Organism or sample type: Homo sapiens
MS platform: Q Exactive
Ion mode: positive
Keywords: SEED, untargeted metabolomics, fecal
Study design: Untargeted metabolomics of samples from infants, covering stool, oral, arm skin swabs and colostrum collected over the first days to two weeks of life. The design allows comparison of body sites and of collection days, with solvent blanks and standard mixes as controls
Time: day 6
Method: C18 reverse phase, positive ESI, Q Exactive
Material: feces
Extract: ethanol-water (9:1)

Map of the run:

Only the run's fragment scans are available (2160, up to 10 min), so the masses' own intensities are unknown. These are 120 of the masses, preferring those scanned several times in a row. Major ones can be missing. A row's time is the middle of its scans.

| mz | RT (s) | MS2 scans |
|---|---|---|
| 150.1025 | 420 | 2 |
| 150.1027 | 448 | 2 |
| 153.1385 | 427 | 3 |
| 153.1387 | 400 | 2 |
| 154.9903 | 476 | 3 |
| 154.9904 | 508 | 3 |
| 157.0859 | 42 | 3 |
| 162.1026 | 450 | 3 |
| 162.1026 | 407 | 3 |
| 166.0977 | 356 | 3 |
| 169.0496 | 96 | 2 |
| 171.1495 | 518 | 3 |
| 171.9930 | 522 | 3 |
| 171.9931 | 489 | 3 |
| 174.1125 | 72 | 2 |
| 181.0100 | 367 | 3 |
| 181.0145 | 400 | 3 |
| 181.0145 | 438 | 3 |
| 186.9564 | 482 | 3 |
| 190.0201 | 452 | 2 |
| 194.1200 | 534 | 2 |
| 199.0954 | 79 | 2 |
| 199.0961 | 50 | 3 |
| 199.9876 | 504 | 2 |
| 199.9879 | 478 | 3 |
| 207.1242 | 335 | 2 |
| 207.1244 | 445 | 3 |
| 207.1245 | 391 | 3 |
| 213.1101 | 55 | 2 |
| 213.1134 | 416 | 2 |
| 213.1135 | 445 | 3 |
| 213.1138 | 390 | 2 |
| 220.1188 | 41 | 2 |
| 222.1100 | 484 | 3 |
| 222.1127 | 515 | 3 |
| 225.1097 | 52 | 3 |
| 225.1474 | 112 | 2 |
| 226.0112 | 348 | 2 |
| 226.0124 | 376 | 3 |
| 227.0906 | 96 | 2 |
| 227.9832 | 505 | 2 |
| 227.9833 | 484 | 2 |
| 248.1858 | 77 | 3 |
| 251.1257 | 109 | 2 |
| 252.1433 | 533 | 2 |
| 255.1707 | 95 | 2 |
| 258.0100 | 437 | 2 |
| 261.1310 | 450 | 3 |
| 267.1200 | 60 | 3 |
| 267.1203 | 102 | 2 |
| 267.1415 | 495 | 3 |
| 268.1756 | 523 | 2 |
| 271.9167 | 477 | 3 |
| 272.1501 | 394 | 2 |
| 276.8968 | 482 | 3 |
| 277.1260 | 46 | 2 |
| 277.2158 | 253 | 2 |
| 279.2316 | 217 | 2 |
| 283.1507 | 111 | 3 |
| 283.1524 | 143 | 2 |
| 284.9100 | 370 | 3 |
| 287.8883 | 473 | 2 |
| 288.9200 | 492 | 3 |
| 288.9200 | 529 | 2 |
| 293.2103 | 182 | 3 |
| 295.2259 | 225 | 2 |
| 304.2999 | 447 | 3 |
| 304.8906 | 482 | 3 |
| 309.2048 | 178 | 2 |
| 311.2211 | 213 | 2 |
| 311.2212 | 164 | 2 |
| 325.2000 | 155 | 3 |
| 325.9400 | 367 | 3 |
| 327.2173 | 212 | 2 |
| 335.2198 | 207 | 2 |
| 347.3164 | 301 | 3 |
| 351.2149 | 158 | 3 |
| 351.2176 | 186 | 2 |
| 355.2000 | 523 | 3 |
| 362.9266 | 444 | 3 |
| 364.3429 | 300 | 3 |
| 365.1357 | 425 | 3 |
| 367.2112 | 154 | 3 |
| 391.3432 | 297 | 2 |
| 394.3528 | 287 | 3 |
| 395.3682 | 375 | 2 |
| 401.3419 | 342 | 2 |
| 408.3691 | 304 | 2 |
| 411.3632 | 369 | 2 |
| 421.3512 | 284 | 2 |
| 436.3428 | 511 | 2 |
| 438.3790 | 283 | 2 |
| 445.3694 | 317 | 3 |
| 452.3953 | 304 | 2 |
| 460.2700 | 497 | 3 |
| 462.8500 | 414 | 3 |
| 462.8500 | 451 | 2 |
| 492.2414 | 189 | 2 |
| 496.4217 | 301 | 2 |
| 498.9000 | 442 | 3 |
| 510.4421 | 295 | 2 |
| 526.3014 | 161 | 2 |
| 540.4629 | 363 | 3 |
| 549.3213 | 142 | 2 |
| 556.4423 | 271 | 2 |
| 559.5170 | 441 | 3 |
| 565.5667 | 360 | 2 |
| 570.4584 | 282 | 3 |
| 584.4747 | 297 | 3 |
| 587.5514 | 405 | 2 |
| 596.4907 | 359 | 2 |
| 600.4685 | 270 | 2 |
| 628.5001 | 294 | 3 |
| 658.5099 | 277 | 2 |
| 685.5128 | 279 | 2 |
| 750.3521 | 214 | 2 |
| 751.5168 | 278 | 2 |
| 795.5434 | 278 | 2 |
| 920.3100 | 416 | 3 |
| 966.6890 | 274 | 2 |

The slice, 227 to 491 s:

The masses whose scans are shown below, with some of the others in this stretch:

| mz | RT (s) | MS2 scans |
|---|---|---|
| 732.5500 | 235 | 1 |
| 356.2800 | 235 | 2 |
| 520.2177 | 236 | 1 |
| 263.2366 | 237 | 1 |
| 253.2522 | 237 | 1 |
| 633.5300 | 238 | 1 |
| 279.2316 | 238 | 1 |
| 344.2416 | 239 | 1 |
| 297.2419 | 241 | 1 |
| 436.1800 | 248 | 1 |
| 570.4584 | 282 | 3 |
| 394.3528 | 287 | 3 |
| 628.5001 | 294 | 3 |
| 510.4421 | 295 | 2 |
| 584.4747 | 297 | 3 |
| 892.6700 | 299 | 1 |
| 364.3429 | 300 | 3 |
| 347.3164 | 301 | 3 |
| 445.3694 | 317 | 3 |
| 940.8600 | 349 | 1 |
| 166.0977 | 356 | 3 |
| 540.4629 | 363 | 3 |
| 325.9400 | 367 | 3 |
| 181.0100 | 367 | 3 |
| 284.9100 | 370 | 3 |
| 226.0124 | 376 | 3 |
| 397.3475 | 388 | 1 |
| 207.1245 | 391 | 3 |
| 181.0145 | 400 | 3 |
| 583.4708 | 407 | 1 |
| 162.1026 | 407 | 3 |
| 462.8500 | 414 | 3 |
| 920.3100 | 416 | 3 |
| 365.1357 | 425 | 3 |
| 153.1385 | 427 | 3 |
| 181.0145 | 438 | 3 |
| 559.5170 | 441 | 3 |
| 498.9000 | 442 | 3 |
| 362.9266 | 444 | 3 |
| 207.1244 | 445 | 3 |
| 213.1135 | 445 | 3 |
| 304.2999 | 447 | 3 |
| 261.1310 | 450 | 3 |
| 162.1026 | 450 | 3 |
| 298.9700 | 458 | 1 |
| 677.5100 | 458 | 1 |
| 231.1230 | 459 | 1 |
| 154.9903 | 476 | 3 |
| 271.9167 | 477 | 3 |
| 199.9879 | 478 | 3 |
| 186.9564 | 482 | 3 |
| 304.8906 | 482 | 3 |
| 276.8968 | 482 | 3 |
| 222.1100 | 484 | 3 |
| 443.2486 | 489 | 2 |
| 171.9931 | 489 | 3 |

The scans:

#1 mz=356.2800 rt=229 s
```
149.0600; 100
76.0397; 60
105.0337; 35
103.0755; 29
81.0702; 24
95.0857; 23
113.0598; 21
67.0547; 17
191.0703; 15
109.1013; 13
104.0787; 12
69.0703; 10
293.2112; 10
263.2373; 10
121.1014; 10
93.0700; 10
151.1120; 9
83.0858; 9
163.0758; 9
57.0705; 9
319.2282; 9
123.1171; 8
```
Assigned product ions: 149.0600 C9H9O2+, 105.0337 C7H5O+, 103.0755 C5H11O2+, 81.0702 C6H9+. Ion formula C20H38NO4+; adduct and structure open. Estimated probability 0.92.

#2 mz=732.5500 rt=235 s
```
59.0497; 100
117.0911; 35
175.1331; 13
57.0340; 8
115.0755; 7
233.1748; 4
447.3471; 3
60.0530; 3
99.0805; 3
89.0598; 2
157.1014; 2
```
C36H74O13, seen as [M+NH4]+; assigned to PPG (12), CC(O)COC(C)COC(C)COC(C)COC(C)COC(C)COC(C)COC(C)COC(C)COC(C)COC(C)COC(C)CO. Estimated probability 0.95. Class: Organooxygen compounds.
Possible structures for C36H74O13 [M+NH4]+ (probability):
  PPG (12), CC(O)COC(C)COC(C)COC(C)COC(C)COC(C)COC(C)COC(C)COC(C)COC(C)COC(C)COC(C)CO (0.95)
  other (0.05)

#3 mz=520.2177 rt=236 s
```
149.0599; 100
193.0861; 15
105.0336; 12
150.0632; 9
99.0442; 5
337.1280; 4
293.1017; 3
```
Assigned product ions: 193.0861 C11H13O3+, 149.0599 C9H9O2+, 105.0336 C7H5O+, 99.0442 C5H7O2+. C26H34NO10+; most likely C26H30O10 as [M+NH4]+. No structure assigned. Estimated probability 0.97. Class: Benzene and substituted derivatives.
Possible structures for C26H30O10 [M+NH4]+ (probability):
  O=C(CCC(=O)OCCOCCOC(=O)c1ccccc1)OCCOCCOC(=O)c1ccccc1 (in silico) (0.23)
  other (0.77)

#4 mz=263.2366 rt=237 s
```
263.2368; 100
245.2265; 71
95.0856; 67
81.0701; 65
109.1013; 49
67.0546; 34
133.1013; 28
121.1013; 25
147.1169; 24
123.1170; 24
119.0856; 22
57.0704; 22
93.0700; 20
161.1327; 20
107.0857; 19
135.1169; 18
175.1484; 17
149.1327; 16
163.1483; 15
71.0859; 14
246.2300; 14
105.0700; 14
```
Fragment formulas: 245.2265 C18H29+, 109.1013 C8H13+, 95.0856 C7H11+, 81.0701 C6H9+. Ion formula C18H31O+; adduct and structure open. Estimated probability 1.00. Class: Fatty Acyls.

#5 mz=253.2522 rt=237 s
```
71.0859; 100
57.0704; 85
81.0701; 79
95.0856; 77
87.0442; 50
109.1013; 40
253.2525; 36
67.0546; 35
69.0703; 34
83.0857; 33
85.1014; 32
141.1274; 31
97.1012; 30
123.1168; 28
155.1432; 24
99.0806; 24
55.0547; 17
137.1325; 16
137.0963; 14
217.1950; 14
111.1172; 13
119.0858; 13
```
Ion formula C17H33O+; adduct and structure open. Estimated probability 0.98.

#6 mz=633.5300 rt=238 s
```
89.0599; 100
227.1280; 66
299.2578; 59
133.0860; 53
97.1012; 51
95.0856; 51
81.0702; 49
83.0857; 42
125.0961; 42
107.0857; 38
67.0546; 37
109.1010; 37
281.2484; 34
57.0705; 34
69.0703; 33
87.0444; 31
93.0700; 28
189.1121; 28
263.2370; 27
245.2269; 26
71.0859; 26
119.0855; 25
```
Ion formula C36H73O8+; adduct and structure open. Estimated probability 0.90.

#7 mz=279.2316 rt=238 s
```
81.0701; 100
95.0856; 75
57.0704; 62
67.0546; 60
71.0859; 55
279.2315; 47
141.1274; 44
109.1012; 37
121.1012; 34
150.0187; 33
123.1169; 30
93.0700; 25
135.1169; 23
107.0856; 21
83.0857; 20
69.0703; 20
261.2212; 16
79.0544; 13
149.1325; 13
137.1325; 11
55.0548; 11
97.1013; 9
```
Ion formula C18H31O2+; adduct and structure open. Estimated probability 1.00.

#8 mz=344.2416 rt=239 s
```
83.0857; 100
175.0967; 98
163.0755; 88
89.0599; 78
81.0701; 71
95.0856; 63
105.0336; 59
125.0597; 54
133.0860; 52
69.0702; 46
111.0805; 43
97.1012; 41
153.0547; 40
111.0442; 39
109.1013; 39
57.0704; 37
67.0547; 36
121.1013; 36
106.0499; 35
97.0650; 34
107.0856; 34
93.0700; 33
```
Assigned product ions: 175.0967 C8H15O4+, 83.0857 C6H11+. Ion formula C18H34NO5+; adduct and structure open. Estimated probability 0.91.

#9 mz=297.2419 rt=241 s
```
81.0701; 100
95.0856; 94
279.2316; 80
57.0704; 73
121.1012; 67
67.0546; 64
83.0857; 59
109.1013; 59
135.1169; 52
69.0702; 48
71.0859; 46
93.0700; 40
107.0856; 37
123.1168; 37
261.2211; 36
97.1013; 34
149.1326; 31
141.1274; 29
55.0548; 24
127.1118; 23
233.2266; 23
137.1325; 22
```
Assigned product ions: 279.2316 C18H31O2+, 95.0856 C7H11+, 81.0701 C6H9+, 57.0704 C4H9+. Ion formula C18H33O3+; adduct and structure open. Estimated probability 1.00.

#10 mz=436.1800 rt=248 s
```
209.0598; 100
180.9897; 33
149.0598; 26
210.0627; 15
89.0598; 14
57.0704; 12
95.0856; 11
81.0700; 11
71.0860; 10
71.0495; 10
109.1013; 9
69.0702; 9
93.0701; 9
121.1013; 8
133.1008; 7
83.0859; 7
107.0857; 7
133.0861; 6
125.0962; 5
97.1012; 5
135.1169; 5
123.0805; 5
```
Low-mass fragments fit 95.0856 C7H11+, 89.0598 C4H9O2+, 81.0700 C6H9+, 71.0860 C5H11+, 57.0704 C4H9+. Formula: undetermined. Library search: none.

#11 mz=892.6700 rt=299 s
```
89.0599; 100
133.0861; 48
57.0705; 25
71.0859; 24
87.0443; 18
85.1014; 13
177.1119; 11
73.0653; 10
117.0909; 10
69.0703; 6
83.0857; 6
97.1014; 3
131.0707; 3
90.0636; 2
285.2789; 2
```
Low-mass fragments fit 89.0599 C4H9O2+, 87.0443 C4H7O2+, 85.1014 C6H13+, 71.0859 C5H11+, 57.0705 C4H9+. Formula: undetermined. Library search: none.

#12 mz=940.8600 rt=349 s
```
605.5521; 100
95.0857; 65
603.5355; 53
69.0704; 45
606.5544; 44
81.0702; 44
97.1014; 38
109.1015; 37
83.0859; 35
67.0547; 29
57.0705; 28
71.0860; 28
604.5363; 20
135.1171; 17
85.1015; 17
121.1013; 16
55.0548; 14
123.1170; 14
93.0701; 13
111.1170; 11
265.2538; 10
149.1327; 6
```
Low-mass fragments fit 109.1015 C8H13+, 97.1014 C7H13+, 95.0857 C7H11+, 81.0702 C6H9+, 69.0704 C5H9+. Formula: undetermined. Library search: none.

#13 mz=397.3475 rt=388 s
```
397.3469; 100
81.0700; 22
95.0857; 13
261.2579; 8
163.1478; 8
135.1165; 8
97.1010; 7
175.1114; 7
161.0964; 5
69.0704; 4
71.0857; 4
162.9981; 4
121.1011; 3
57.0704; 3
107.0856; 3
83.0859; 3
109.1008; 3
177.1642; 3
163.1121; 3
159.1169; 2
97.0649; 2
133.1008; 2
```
C28H45O+; most likely C28H44O as [M+H]+. No structure assigned. Estimated probability 0.72.
Possible structures for C28H44O [M+H]+ (probability):
  campesta-3,5-dien-7-one, CC(C)C(C)CCC(C)C1CCC2C3C(=O)C=C4C=CCCC4(C)C3CCC12C (0.10)
  other (0.90)

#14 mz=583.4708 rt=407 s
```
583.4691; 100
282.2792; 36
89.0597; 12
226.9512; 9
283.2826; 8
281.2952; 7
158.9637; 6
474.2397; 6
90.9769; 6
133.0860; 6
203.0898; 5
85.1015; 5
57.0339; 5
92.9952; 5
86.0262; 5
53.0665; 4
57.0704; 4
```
Best ion formula, uncertain: C36H64NaO4+. This scan alone may not settle the call.

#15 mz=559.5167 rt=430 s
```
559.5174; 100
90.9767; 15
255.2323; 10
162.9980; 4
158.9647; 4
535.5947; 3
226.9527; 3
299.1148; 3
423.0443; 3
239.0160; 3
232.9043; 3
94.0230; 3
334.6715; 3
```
Ion formula C34H68N2NaO2+; adduct and structure open. This ion alone may not settle the call.

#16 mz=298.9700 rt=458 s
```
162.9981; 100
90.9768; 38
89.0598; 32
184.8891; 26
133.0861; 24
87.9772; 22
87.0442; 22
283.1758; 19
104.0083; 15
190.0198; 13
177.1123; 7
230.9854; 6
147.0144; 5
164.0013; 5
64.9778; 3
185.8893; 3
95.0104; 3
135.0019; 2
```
Low-mass fragments fit 89.0598 C4H9O2+, 87.0442 C4H7O2+. Formula: undetermined. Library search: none.

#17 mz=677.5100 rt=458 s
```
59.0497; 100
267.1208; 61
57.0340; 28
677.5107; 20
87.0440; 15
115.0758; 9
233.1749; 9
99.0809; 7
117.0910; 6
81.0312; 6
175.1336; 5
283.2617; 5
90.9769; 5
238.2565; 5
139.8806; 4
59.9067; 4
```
Low-mass fragments fit 115.0758 C6H11O2+, 99.0809 C6H11O+, 87.0440 C4H7O2+, 59.0497 C3H7O+, 57.0340 C3H5O+. Formula: undetermined. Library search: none.

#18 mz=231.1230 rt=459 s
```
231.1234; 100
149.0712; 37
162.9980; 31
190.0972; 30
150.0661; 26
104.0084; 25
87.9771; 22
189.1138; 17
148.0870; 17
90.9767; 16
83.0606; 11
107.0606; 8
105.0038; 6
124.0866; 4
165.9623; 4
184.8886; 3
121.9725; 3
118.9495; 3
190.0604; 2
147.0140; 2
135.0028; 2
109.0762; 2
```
Mass differences fit C2H2O to 189.1138. Ion formula C12H15N4O+; adduct and structure open. This scan alone may not settle the call. Estimated probability 0.96.

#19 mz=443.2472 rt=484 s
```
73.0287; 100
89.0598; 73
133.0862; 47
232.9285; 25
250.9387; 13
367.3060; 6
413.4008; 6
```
Best ion formula, uncertain: C19H39O11+. Estimated probability 0.55.
Possible structures for C19H38O11 [M+H]+ (probability):
  O=COCCOCCOCCOCCOCCOCCOCCOCCOCCO (in silico) (0.14)
  other (0.86)

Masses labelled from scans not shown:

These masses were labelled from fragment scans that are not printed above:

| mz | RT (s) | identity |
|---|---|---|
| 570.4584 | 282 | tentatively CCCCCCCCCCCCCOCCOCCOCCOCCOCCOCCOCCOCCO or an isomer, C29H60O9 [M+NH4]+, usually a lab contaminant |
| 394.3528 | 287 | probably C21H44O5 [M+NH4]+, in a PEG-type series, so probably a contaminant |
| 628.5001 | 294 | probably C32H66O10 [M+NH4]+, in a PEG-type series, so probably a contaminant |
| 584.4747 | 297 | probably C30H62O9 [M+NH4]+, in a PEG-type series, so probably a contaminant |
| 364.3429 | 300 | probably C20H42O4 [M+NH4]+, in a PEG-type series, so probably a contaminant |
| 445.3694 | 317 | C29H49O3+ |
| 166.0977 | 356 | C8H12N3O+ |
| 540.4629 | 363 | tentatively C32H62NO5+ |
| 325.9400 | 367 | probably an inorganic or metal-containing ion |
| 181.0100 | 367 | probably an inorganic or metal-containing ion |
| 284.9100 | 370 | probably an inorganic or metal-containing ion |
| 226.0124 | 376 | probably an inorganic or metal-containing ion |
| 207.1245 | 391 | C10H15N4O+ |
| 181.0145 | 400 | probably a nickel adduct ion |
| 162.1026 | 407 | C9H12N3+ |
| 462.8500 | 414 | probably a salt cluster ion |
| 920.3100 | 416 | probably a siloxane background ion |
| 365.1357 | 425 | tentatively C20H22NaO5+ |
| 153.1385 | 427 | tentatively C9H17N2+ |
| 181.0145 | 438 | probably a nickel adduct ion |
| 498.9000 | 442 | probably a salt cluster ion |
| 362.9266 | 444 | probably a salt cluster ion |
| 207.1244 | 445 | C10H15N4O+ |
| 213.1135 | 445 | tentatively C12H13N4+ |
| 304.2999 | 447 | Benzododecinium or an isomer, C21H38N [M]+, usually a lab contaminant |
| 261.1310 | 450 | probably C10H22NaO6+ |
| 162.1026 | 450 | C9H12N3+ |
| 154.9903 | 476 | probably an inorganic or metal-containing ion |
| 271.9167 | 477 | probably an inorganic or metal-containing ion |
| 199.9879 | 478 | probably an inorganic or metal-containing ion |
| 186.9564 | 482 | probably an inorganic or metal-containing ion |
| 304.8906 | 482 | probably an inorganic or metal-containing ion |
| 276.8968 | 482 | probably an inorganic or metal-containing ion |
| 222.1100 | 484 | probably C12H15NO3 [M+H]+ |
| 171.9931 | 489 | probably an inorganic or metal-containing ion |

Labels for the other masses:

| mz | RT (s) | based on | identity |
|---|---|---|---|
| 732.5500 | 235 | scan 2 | PPG (12), C36H74O13 [M+NH4]+, usually a lab contaminant |
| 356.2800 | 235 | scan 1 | C20H38NO4+ |
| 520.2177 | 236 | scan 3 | probably C26H30O10 [M+NH4]+ |
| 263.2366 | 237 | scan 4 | C18H31O+ |
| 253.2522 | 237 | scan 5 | C17H33O+ |
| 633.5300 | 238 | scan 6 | C36H73O8+ |
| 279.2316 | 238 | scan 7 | C18H31O2+ |
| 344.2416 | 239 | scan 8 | C18H34NO5+ |
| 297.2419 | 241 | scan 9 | C18H33O3+ |
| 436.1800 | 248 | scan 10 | unassigned |
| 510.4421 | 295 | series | likely an ethoxylated polymer, in a series with steps of C2H4O |
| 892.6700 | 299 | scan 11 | unassigned |
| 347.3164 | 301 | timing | probably [M+H]+ of the molecule that gives 364.3429 (C20H42O4), in a PEG-type series, so probably a contaminant |
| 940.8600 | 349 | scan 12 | unassigned |
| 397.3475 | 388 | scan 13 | probably C28H44O [M+H]+ |
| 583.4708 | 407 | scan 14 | tentatively C36H64NaO4+ |
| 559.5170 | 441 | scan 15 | probably C34H68N2NaO2+ |
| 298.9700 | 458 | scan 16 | unassigned |
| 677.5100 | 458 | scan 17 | unassigned |
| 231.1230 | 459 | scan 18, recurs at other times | probably C12H15N4O+ (perhaps background, or a peak's tail) |
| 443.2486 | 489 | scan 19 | tentatively C19H39O11+ |

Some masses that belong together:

- At 300 s, 2 masses probably come from one molecule, C20H42O4, in a PEG-type series, so probably a contaminant: 364.3429 [M+NH4]+ and 347.3164 [M+H]+.